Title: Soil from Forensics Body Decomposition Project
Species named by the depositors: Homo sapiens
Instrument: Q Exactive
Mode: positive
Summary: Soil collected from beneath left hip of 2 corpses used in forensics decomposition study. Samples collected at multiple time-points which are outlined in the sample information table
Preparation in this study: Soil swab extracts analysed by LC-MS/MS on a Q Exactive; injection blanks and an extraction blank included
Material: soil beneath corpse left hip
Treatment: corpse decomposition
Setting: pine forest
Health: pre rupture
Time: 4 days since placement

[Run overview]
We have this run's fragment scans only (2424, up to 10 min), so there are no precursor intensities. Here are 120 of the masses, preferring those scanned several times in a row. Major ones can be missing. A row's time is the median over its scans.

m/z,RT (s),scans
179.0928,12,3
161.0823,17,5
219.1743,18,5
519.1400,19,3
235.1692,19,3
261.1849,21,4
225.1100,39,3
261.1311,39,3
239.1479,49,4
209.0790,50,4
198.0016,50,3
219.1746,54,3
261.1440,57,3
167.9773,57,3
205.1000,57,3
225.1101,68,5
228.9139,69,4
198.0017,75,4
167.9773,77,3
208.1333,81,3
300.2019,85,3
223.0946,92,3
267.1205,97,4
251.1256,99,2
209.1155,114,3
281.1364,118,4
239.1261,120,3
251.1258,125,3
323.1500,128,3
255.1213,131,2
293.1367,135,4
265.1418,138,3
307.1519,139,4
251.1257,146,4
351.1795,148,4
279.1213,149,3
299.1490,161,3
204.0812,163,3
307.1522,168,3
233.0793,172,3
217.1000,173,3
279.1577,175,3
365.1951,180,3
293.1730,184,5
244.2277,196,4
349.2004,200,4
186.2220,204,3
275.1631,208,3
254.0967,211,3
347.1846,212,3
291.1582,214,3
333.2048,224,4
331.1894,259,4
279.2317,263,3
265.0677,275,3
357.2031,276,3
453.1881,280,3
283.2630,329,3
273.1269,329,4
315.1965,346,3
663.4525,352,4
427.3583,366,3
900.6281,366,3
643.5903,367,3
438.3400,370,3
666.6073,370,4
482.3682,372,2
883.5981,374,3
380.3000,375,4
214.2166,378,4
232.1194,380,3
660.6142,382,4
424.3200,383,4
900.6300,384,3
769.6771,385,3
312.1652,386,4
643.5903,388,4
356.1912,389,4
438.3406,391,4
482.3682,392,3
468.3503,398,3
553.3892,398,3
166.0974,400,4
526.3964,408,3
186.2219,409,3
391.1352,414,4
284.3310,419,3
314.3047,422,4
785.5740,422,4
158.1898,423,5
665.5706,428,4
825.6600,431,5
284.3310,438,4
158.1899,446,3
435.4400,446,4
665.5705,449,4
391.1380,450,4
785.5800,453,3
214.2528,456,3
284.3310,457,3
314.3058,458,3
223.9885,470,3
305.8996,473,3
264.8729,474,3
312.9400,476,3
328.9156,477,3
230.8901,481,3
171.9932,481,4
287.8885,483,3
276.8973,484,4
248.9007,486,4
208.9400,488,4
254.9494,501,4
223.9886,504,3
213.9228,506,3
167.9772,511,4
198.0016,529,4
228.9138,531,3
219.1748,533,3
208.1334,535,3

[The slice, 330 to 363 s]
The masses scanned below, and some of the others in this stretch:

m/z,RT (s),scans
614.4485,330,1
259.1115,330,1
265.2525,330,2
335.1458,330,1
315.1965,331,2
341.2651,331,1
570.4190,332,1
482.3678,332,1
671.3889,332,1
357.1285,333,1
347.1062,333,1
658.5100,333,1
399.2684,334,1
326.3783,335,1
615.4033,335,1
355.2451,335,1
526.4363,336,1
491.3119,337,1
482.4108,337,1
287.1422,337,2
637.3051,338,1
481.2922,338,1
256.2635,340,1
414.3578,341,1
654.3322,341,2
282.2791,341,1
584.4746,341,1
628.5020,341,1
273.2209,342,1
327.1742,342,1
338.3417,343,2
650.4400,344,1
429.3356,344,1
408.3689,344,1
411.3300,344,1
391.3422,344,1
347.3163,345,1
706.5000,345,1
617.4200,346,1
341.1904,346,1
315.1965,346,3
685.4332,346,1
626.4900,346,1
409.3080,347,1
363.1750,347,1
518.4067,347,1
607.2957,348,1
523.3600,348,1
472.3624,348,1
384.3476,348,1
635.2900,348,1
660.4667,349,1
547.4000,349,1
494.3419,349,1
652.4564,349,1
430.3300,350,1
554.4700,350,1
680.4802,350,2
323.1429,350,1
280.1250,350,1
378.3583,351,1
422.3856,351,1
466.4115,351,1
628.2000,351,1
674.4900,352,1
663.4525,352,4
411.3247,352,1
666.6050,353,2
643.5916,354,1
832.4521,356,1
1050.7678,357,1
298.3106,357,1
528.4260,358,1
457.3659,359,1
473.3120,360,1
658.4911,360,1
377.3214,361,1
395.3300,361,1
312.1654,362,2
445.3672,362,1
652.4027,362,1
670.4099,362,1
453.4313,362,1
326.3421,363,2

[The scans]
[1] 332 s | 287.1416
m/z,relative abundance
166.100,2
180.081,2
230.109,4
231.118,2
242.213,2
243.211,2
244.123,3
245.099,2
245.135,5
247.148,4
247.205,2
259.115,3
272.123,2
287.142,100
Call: Formula: undetermined. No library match.

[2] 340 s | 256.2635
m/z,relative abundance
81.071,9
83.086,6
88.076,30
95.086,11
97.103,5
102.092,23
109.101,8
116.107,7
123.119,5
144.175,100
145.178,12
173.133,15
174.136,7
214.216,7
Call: Tentative formulas, best first: C16H34NO+ 0.82. If right, neutral C16H33NO, [M+H]+. If C16H34NO+: fragments: 214.216 C13H28NO+, 144.175 C9H22N+, 116.107 C6H14NO+, 109.101 C8H13+, 102.092 C5H12NO+, 95.086 C7H11+, 88.076 C4H10NO+, 83.086 C6H11+, 81.071 C6H9+. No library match.

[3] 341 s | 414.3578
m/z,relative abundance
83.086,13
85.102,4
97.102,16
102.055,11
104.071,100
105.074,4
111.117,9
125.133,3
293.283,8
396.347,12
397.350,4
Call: Ion formula C24H48NO4+; adduct and structure open. Class: Carboxylic acids and derivatives.
Peak assignments:
- 396.347 = C24H46NO3+ (loss of H2O)
- 293.283 = C20H37O+
- 111.117 = C8H15+
- 104.071 = C4H10NO2+
- 102.055 = C4H8NO2+
- 97.102 = C7H13+
- 83.086 = C6H11+

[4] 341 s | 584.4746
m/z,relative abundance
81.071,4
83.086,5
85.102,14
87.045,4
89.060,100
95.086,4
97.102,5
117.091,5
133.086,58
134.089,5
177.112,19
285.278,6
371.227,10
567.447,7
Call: Likely formula C30H62O9 ([M+NH4]+, ion C30H66NO9+). This scan alone may not settle the call.
Peak assignments:
- 567.447 = C30H63O9+ (loss of NH3)
- 371.227 = C16H35O9+
- 285.278 = C18H37O2+
- 177.112 = C8H17O4+
- 133.086 = C6H13O3+
- 117.091 = C6H13O2+
- 97.102 = C7H13+
- 95.086 = C7H11+
- 89.060 = C4H9O2+
- 87.045 = C4H7O2+
- 85.102 = C6H13+
- 83.086 = C6H11+
- 81.071 = C6H9+
Candidates for C30H62O9 [M+NH4]+, with the chance of each:
- CCCCCCCCCCCCCCOCCOCCOCCOCCOCCOCCOCCOCCO (0.45)
- none of these (0.55)

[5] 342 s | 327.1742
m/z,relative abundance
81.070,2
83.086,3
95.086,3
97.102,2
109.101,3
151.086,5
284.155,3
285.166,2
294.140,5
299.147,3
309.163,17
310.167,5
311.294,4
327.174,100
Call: Mass differences fit H2O to 309.163. Tentative formulas, best first: C24H23O+ 0.71; C16H27N2O3S+ 0.27. If C24H23O+: assigned product ions: 309.163 C24H21+, 285.166 C22H21+, 109.101 C8H13+, 97.102 C7H13+, 95.086 C7H11+, 83.086 C6H11+, 81.070 C6H9+. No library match.

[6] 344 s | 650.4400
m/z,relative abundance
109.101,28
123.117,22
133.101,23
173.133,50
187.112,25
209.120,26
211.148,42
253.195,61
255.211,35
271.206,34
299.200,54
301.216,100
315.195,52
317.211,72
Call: Best ion formula, uncertain: C40H60NO6+.
Peak assignments:
- 317.211 = C20H29O3+
- 315.195 = C20H27O3+
- 301.216 = C20H29O2+
- 299.200 = C20H27O2+
- 271.206 = C19H27O+
- 255.211 = C19H27+
- 253.195 = C19H25+
- 211.148 = C16H19+
- 209.120 = C15H15N+•
- 187.112 = C13H15O+
- 173.133 = C13H17+
- 133.101 = C10H13+
- 123.117 = C9H15+
- 109.101 = C8H13+

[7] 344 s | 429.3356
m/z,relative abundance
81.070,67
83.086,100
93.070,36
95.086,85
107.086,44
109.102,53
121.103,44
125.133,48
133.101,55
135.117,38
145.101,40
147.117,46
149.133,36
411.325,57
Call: Likely formula C28H44O3 ([M+H]+, ion C28H45O3+).
Peak assignments:
- 411.325 = C28H43O2+ (loss of H2O)
- 149.133 = C11H17+
- 147.117 = C11H15+
- 145.101 = C11H13+
- 135.117 = C10H15+
- 133.101 = C10H13+
- 125.133 = C9H17+
- 109.102 = C8H13+
- 107.086 = C8H11+
- 95.086 = C7H11+
- 93.070 = C7H9+
- 83.086 = C6H11+
- 81.070 = C6H9+

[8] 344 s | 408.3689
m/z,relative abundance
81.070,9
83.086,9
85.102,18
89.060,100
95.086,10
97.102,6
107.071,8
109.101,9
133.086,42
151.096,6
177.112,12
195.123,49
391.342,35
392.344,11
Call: [M+NH4]+ of C22H46O5; a weak lead is 2-[2-[2-(2-tetradecoxyethoxy)ethoxy]ethoxy]ethanol, CCCCCCCCCCCCCCOCCOCCOCCOCCO or something close to it.
Peak assignments:
- 391.342 = C22H47O5+ (loss of NH3)
- 195.123 = C8H19O5+
- 151.096 = C6H15O4+
- 109.101 = C8H13+
- 107.071 = C4H11O3+
- 97.102 = C7H13+
- 95.086 = C7H11+
- 85.102 = C6H13+
- 83.086 = C6H11+
- 81.070 = C6H9+

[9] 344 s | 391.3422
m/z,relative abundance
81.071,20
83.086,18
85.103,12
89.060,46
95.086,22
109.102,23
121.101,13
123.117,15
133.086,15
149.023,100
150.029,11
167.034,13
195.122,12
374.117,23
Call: Elutes with scan 8, and the two masses fit one molecule, C22H46O5, as [M+NH4]+ there and [M+H]+ here. That would make the ion C22H47O5+.
Peak assignments:
- 195.122 = C8H19O5+
- 123.117 = C9H15+
- 121.101 = C9H13+
- 109.102 = C8H13+
- 95.086 = C7H11+
- 83.086 = C6H11+
- 81.071 = C6H9+
Candidates for C22H46O5 [M+H]+, with the chance of each:
- 2-[2-[2-(2-tetradecoxyethoxy)ethoxy]ethoxy]ethanol, CCCCCCCCCCCCCCOCCOCCOCCOCCO (0.27)
- none of these (0.73)

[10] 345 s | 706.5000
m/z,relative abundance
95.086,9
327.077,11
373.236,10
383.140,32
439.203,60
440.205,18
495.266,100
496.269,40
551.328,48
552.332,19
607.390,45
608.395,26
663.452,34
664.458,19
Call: Mass differences fit C3H6 to 664.458. Small ions: 95.086 C7H11+. Formula: undetermined. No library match.

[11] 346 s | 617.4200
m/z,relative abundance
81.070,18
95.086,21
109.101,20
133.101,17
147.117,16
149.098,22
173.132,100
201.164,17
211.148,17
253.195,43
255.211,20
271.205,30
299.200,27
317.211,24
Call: Best ion formula, uncertain: C40H57O5+.
Peak assignments:
- 317.211 = C20H29O3+
- 299.200 = C20H27O2+
- 271.205 = C19H27O+
- 255.211 = C19H27+
- 253.195 = C19H25+
- 211.148 = C16H19+
- 201.164 = C15H21+
- 173.132 = C13H17+
- 147.117 = C11H15+
- 133.101 = C10H13+
- 109.101 = C8H13+
- 95.086 = C7H11+
- 81.070 = C6H9+

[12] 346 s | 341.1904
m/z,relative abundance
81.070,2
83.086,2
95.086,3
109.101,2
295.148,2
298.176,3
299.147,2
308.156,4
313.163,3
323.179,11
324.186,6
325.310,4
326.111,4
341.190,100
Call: Mass differences fit H2O to 323.179, C2H6O to 295.148. Small ions: 109.101 C8H13+, 95.086 C7H11+, 83.086 C6H11+, 81.070 C6H9+. Formula: undetermined. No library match.

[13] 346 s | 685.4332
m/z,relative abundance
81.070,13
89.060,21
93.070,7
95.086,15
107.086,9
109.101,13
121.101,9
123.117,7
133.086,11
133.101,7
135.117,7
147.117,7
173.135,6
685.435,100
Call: Best ion formula, uncertain: C42H63NaO4P+. This ion alone may not settle the call.
Peak assignments:
- 685.435 = C42H63NaO4P+ (precursor)
- 147.117 = C11H15+
- 135.117 = C10H15+
- 133.101 = C10H13+
- 123.117 = C9H15+
- 121.101 = C9H13+
- 109.101 = C8H13+
- 107.086 = C8H11+
- 95.086 = C7H11+
- 93.070 = C7H9+
- 81.070 = C6H9+

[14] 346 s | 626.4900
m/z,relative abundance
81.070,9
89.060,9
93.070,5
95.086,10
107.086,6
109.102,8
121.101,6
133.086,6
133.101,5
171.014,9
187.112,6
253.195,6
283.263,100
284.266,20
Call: Small ions: 133.101 C10H13+, 121.101 C9H13+, 109.102 C8H13+, 107.086 C8H11+, 95.086 C7H11+, 93.070 C7H9+, 89.060 C4H9O2+, 81.070 C6H9+. Formula: undetermined. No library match.

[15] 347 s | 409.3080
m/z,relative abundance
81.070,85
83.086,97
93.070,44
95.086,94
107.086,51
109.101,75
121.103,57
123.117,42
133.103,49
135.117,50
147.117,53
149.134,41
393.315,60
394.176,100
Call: Small ions: 147.117 C11H15+, 135.117 C10H15+, 123.117 C9H15+, 109.101 C8H13+, 107.086 C8H11+, 95.086 C7H11+, 93.070 C7H9+, 83.086 C6H11+, 81.070 C6H9+. Formula: undetermined. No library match.

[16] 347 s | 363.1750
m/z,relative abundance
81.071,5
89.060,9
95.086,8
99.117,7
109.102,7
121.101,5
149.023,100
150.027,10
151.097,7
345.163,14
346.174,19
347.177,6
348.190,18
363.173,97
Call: Mass differences fit H2O to 345.163. Small ions: 109.102 C8H13+, 99.117 C7H15+, 95.086 C7H11+, 89.060 C4H9O2+, 81.071 C6H9+. Formula: undetermined. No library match.

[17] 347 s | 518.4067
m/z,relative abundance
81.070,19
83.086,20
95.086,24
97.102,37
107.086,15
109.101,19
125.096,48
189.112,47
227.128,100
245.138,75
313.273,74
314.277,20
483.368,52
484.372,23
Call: Best ion formula, uncertain: C28H56NO7+.
Peak assignments:
- 483.368 = C28H51O6+ (loss of H2O + NH3)
- 313.273 = C19H37O3+
- 245.138 = C12H21O5+
- 227.128 = C12H19O4+
- 189.112 = C9H17O4+
- 125.096 = C8H13O+
- 109.101 = C8H13+
- 107.086 = C8H11+
- 97.102 = C7H13+
- 95.086 = C7H11+
- 83.086 = C6H11+
- 81.070 = C6H9+

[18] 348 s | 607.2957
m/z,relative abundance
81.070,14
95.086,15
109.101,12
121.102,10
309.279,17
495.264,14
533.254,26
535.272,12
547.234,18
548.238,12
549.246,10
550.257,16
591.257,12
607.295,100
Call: Small ions: 121.102 C9H13+, 109.101 C8H13+, 95.086 C7H11+, 81.070 C6H9+. Formula: undetermined. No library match.

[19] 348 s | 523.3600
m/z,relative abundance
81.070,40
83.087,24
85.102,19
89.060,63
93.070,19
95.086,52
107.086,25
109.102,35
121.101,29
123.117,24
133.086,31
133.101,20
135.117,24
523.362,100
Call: Best ion formula, uncertain: C28H52NaO7+.
Peak assignments:
- 523.362 = C28H52NaO7+ (precursor)
- 135.117 = C10H15+
- 133.101 = C10H13+
- 123.117 = C9H15+
- 121.101 = C9H13+
- 109.102 = C8H13+
- 107.086 = C8H11+
- 95.086 = C7H11+
- 93.070 = C7H9+
- 85.102 = C6H13+
- 83.087 = C6H11+
- 81.070 = C6H9+

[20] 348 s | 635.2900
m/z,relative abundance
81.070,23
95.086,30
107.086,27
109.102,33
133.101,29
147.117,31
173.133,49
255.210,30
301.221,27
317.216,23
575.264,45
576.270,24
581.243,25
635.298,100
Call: Small ions: 173.133 C13H17+, 147.117 C11H15+, 133.101 C10H13+, 109.102 C8H13+, 107.086 C8H11+, 95.086 C7H11+, 81.070 C6H9+. Formula: undetermined. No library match.

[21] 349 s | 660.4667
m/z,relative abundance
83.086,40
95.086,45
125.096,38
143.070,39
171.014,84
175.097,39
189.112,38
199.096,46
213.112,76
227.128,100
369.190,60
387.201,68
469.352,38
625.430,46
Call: Best ion formula, uncertain: C35H66NO10+.
Peak assignments:
- 625.430 = C35H61O9+ (loss of H2O + NH3)
- 469.352 = C27H49O6+
- 387.201 = C19H31O8+
- 227.128 = C12H19O4+
- 213.112 = C11H17O4+
- 199.096 = C10H15O4+
- 189.112 = C9H17O4+
- 175.097 = C8H15O4+
- 143.070 = C7H11O3+
- 125.096 = C8H13O+
- 95.086 = C7H11+
- 83.086 = C6H11+

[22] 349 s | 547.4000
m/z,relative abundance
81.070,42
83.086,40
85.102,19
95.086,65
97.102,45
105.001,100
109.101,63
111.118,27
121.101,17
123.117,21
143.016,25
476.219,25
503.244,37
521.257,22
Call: Best ion formula, uncertain: C33H55O6+. The call may need more than this one scan.
Peak assignments:
- 123.117 = C9H15+
- 121.101 = C9H13+
- 109.101 = C8H13+
- 97.102 = C7H13+
- 95.086 = C7H11+
- 85.102 = C6H13+
- 83.086 = C6H11+
- 81.070 = C6H9+

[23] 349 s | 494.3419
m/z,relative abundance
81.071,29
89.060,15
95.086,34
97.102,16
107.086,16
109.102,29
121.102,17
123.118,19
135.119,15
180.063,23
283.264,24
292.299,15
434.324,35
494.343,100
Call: Best ion formula, uncertain: C26H49NNaO6+. This ion alone may not settle the call.
Peak assignments:
- 494.343 = C26H49NNaO6+ (precursor)
- 434.324 = C24H45NNaO4+ (loss of C2H4O2)
- 283.264 = C18H35O2+
- 180.063 = C7H11NNaO3+
- 121.102 = C9H13+
- 109.102 = C8H13+
- 107.086 = C8H11+
- 97.102 = C7H13+
- 95.086 = C7H11+
- 81.071 = C6H9+

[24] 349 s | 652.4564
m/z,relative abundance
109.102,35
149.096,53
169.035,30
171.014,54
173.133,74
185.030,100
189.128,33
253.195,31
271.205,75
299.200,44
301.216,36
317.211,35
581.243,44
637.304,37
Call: Likely formula C40H58O6 ([M+NH4]+, ion C40H62NO6+). This scan alone may not settle the call.
Peak assignments:
- 317.211 = C20H29O3+
- 301.216 = C20H29O2+
- 299.200 = C20H27O2+
- 271.205 = C19H27O+
- 253.195 = C19H25+
- 189.128 = C13H17O+
- 173.133 = C13H17+
- 149.096 = C10H13O+
- 109.102 = C8H13+

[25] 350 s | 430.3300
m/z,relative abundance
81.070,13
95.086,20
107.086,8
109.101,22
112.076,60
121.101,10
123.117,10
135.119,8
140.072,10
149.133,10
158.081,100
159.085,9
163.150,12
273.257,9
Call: Small ions: 149.133 C11H17+, 123.117 C9H15+, 121.101 C9H13+, 109.101 C8H13+, 107.086 C8H11+, 95.086 C7H11+, 81.070 C6H9+. Formula: undetermined. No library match.

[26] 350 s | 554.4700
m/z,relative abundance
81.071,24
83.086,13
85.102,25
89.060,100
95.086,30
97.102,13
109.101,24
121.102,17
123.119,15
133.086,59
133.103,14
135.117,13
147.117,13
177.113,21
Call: Small ions: 147.117 C11H15+, 135.117 C10H15+, 121.102 C9H13+, 109.101 C8H13+, 97.102 C7H13+, 95.086 C7H11+, 89.060 C4H9O2+, 85.102 C6H13+, 83.086 C6H11+, 81.071 C6H9+. Commonly read as 89.060 (polyethylene glycol unit), though other structures fit. Formula: undetermined. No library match.

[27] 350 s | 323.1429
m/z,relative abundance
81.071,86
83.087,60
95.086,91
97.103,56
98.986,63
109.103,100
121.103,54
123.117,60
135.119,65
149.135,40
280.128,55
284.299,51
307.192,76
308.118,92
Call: Small ions: 123.117 C9H15+, 95.086 C7H11+, 81.071 C6H9+. Formula: undetermined. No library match.

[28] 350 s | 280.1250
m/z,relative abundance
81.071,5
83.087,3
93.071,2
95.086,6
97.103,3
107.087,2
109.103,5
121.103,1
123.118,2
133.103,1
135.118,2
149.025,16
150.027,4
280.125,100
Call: Formula: undetermined. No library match.

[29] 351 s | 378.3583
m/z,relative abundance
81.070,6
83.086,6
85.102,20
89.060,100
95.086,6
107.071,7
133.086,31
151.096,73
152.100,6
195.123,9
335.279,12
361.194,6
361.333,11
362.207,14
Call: [M+NH4]+ of C21H44O4; a weak lead is 2-[2-(2-pentadecoxyethoxy)ethoxy]ethanol, CCCCCCCCCCCCCCCOCCOCCOCCO or something close to it.
Peak assignments:
- 361.333 = C21H45O4+ (loss of NH3)
- 151.096 = C6H15O4+
- 107.071 = C4H11O3+
- 95.086 = C7H11+
- 85.102 = C6H13+
- 83.086 = C6H11+
- 81.070 = C6H9+

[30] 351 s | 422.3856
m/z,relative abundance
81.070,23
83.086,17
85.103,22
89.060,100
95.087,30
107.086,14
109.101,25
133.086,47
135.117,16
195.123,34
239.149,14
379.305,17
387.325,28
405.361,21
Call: Likely formula C23H48O5 ([M+NH4]+, ion C23H52NO5+). This scan alone may not settle the call.
Peak assignments:
- 405.361 = C23H49O5+ (loss of NH3)
- 195.123 = C8H19O5+
- 135.117 = C10H15+
- 109.101 = C8H13+
- 107.086 = C8H11+
- 83.086 = C6H11+
- 81.070 = C6H9+
Candidates for C23H48O5 [M+NH4]+, with the chance of each:
- 2-[2-[2-(2-pentadecoxyethoxy)ethoxy]ethoxy]ethanol, CCCCCCCCCCCCCCCOCCOCCOCCOCCO (0.30)
- none of these (0.70)

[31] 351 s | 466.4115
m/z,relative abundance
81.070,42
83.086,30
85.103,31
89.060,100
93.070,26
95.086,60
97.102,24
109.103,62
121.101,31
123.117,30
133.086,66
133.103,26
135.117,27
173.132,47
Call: [M+NH4]+ of C25H52O6; a weak lead is CCCCCCCCCCCCCCCOCCOCCOCCOCCOCCO or something close to it. Class: Organooxygen compounds. This scan alone may not settle the call.
Peak assignments:
- 173.132 = C13H17+
- 135.117 = C10H15+
- 123.117 = C9H15+
- 121.101 = C9H13+
- 97.102 = C7H13+
- 95.086 = C7H11+
- 93.070 = C7H9+
- 83.086 = C6H11+
- 81.070 = C6H9+
Candidates for C25H52O6 [M+NH4]+, with the chance of each:
- CCCCCCCCCCCCCCCOCCOCCOCCOCCOCCO (0.28)
- none of these (0.72)

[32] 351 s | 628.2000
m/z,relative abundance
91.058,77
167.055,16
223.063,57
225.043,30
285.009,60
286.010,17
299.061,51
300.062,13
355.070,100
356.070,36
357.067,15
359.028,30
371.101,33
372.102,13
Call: Reads as siloxane background ion.

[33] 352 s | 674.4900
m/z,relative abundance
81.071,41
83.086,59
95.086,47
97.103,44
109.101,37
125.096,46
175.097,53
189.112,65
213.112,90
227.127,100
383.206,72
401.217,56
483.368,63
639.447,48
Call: Best ion formula, uncertain: C36H68NO10+.
Peak assignments:
- 639.447 = C36H63O9+ (loss of H2O + NH3)
- 483.368 = C28H51O6+
- 401.217 = C20H33O8+
- 227.127 = C12H19O4+
- 213.112 = C11H17O4+
- 189.112 = C9H17O4+
- 175.097 = C8H15O4+
- 125.096 = C8H13O+
- 109.101 = C8H13+
- 95.086 = C7H11+
- 83.086 = C6H11+
- 81.071 = C6H9+

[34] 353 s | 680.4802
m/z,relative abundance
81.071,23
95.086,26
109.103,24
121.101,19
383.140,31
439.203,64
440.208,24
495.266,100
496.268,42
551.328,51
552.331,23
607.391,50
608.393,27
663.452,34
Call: [M+NH4]+ of C42H63O4P, probably Tris(2,4-di-tert-butylphenyl)phosphate, CC(C)(C)c1ccc(OP(=O)(Oc2ccc(C(C)(C)C)cc2C(C)(C)C)Oc2ccc(C(C)(C)C)cc2C(C)(C)C)c(C(C)(C)C)c1. Class: Organic phosphoric acids and derivatives.
Peak assignments:
- 663.452 = C42H64O4P+ (loss of NH3)
- 607.391 = C38H56O4P+ (loss of C4H11N)
- 551.328 = C34H48O4P+
- 495.266 = C30H40O4P+
- 439.203 = C26H32O4P+
- 383.140 = C22H24O4P+
- 121.101 = C9H13+
- 95.086 = C7H11+
Candidates for C42H63O4P [M+NH4]+, with the chance of each:
- Tris(2,4-di-tert-butylphenyl)phosphate, CC(C)(C)c1ccc(OP(=O)(Oc2ccc(C(C)(C)C)cc2C(C)(C)C)Oc2ccc(C(C)(C)C)cc2C(C)(C)C)c(C(C)(C)C)c1 (0.79)
- none of these (0.21)

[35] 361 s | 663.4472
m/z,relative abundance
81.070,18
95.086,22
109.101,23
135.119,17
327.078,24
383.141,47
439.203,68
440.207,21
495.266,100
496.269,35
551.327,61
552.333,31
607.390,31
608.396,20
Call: Elutes with scan 34, and the two masses fit one molecule, C42H63O4P, as [M+NH4]+ there and [M+H]+ here. Going by this scan only: Best ion formula, uncertain: C36H64NaO9+. This ion alone may not settle the call. Some main peaks are unassigned, so the spectrum may be mixed.

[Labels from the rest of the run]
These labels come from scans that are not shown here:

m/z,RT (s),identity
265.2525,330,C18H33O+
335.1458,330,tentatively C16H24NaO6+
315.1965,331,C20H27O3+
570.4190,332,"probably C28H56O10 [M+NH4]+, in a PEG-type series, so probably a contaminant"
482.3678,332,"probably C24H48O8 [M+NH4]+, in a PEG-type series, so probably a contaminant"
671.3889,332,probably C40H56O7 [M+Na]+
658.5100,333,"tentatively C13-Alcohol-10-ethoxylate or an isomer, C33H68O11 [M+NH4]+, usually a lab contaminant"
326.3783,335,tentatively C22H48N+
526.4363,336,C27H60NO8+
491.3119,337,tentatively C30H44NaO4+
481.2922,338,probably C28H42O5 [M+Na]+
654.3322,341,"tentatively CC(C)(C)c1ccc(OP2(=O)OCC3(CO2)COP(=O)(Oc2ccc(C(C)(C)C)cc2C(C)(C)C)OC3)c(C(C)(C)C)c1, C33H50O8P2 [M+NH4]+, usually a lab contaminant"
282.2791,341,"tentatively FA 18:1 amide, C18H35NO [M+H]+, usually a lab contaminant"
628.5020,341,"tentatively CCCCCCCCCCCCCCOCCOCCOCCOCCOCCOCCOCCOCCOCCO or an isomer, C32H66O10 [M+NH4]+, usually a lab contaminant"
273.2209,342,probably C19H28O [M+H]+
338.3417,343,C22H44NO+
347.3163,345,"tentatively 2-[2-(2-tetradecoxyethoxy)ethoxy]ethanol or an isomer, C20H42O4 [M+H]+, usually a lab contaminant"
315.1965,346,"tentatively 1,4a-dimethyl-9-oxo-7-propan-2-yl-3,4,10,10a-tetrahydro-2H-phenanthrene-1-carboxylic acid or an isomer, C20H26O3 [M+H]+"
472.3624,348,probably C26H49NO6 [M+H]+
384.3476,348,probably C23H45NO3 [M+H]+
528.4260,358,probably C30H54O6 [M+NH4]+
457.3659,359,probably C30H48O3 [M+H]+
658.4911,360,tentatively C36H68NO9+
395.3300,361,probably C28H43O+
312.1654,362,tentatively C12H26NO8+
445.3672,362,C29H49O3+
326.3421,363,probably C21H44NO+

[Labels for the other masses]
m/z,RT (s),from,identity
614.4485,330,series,"probably an ethoxylated polymer, in a series with steps of C2H4O"
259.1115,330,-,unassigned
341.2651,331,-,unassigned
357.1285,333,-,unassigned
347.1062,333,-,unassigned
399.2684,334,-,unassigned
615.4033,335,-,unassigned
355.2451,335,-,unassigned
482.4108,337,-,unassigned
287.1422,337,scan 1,unassigned
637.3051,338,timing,"probably [M+H]+ of the molecule that gives 654.3322 (C33H50O8P2), usually a lab contaminant"
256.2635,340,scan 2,unassigned
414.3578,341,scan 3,C24H48NO4+
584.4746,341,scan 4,"probably C30H62O9 [M+NH4]+, in a PEG-type series, so probably a contaminant"
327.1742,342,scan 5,unassigned
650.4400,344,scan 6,tentatively C40H60NO6+
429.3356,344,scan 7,probably C28H44O3 [M+H]+
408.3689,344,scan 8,"tentatively 2-[2-[2-(2-tetradecoxyethoxy)ethoxy]ethoxy]ethanol or an isomer, C22H46O5 [M+NH4]+, usually a lab contaminant"
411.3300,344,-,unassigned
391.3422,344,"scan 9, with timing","probably [M+H]+ of the molecule that gives 408.3689 (C22H46O5), usually a lab contaminant"
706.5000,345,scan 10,unassigned
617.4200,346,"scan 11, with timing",probably [M+H-H2O]+ of the molecule that gives 652.4564 (C40H58O6)
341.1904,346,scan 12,unassigned
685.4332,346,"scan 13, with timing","probably [M+Na]+ of the molecule that gives 680.4802 (likely Tris(2,4-di-tert-butylphenyl)phosphate), usually a lab contaminant"
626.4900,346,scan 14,unassigned
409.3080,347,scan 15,unassigned
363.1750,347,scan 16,unassigned
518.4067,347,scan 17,tentatively C28H56NO7+
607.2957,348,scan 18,unassigned
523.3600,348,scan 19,tentatively C28H52NaO7+
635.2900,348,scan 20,unassigned
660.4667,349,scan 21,tentatively C35H66NO10+
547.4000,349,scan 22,tentatively C33H55O6+
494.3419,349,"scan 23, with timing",probably [M+Na]+ of the molecule that gives 472.3624 (C26H49NO6)
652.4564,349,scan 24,probably C40H58O6 [M+NH4]+
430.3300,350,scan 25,unassigned
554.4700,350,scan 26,unassigned
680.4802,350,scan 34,"likely Tris(2,4-di-tert-butylphenyl)phosphate, C42H63O4P [M+NH4]+, usually a lab contaminant"
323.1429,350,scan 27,unassigned
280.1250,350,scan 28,unassigned
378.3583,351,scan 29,"tentatively 2-[2-(2-pentadecoxyethoxy)ethoxy]ethanol or an isomer, C21H44O4 [M+NH4]+, usually a lab contaminant"
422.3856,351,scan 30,probably C23H48O5 [M+NH4]+
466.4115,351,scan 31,"tentatively CCCCCCCCCCCCCCCOCCOCCOCCOCCOCCO or an isomer, C25H52O6 [M+NH4]+, usually a lab contaminant"
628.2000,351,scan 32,probably a siloxane background ion
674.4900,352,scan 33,tentatively C36H68NO10+
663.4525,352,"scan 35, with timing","tentatively C36H64NaO9+ (the spectrum may be mixed), though it may just be [M+H]+ of the molecule that gives 680.4802 (likely Tris(2,4-di-tert-butylphenyl)phosphate), usually a lab contaminant"
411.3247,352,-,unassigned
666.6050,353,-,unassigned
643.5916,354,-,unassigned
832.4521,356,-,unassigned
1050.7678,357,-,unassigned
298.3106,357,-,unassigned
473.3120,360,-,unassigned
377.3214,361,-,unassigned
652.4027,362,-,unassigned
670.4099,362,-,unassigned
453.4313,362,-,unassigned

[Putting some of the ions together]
- At 341 s, 2 masses probably come from one molecule, tentatively CC(C)(C)c1ccc(OP2(=O)OCC3(CO2)COP(=O)(Oc2ccc(C(C)(C)C)cc2C(C)(C)C)OC3)c(C(C)(C)C)c1 (C33H50O8P2), usually a lab contaminant: 654.3322 [M+NH4]+ and 637.3051 [M+H]+.
- At 344 s, 2 masses probably come from one molecule, tentatively 2-[2-[2-(2-tetradecoxyethoxy)ethoxy]ethoxy]ethanol or an isomer (C22H46O5), usually a lab contaminant: 408.3689 [M+NH4]+ and 391.3422 [M+H]+.
- At 348 s, 2 masses probably come from one molecule, C26H49NO6: 472.3624 [M+H]+ and 494.3419 [M+Na]+.
- At 349 s, 2 masses probably come from one molecule, C40H58O6: 652.4564 [M+NH4]+ and 617.4200 [M+H-H2O]+.
- At 350 s, 2 masses probably come from one molecule, likely Tris(2,4-di-tert-butylphenyl)phosphate (C42H63O4P), usually a lab contaminant: 680.4802 [M+NH4]+ and 685.4332 [M+Na]+.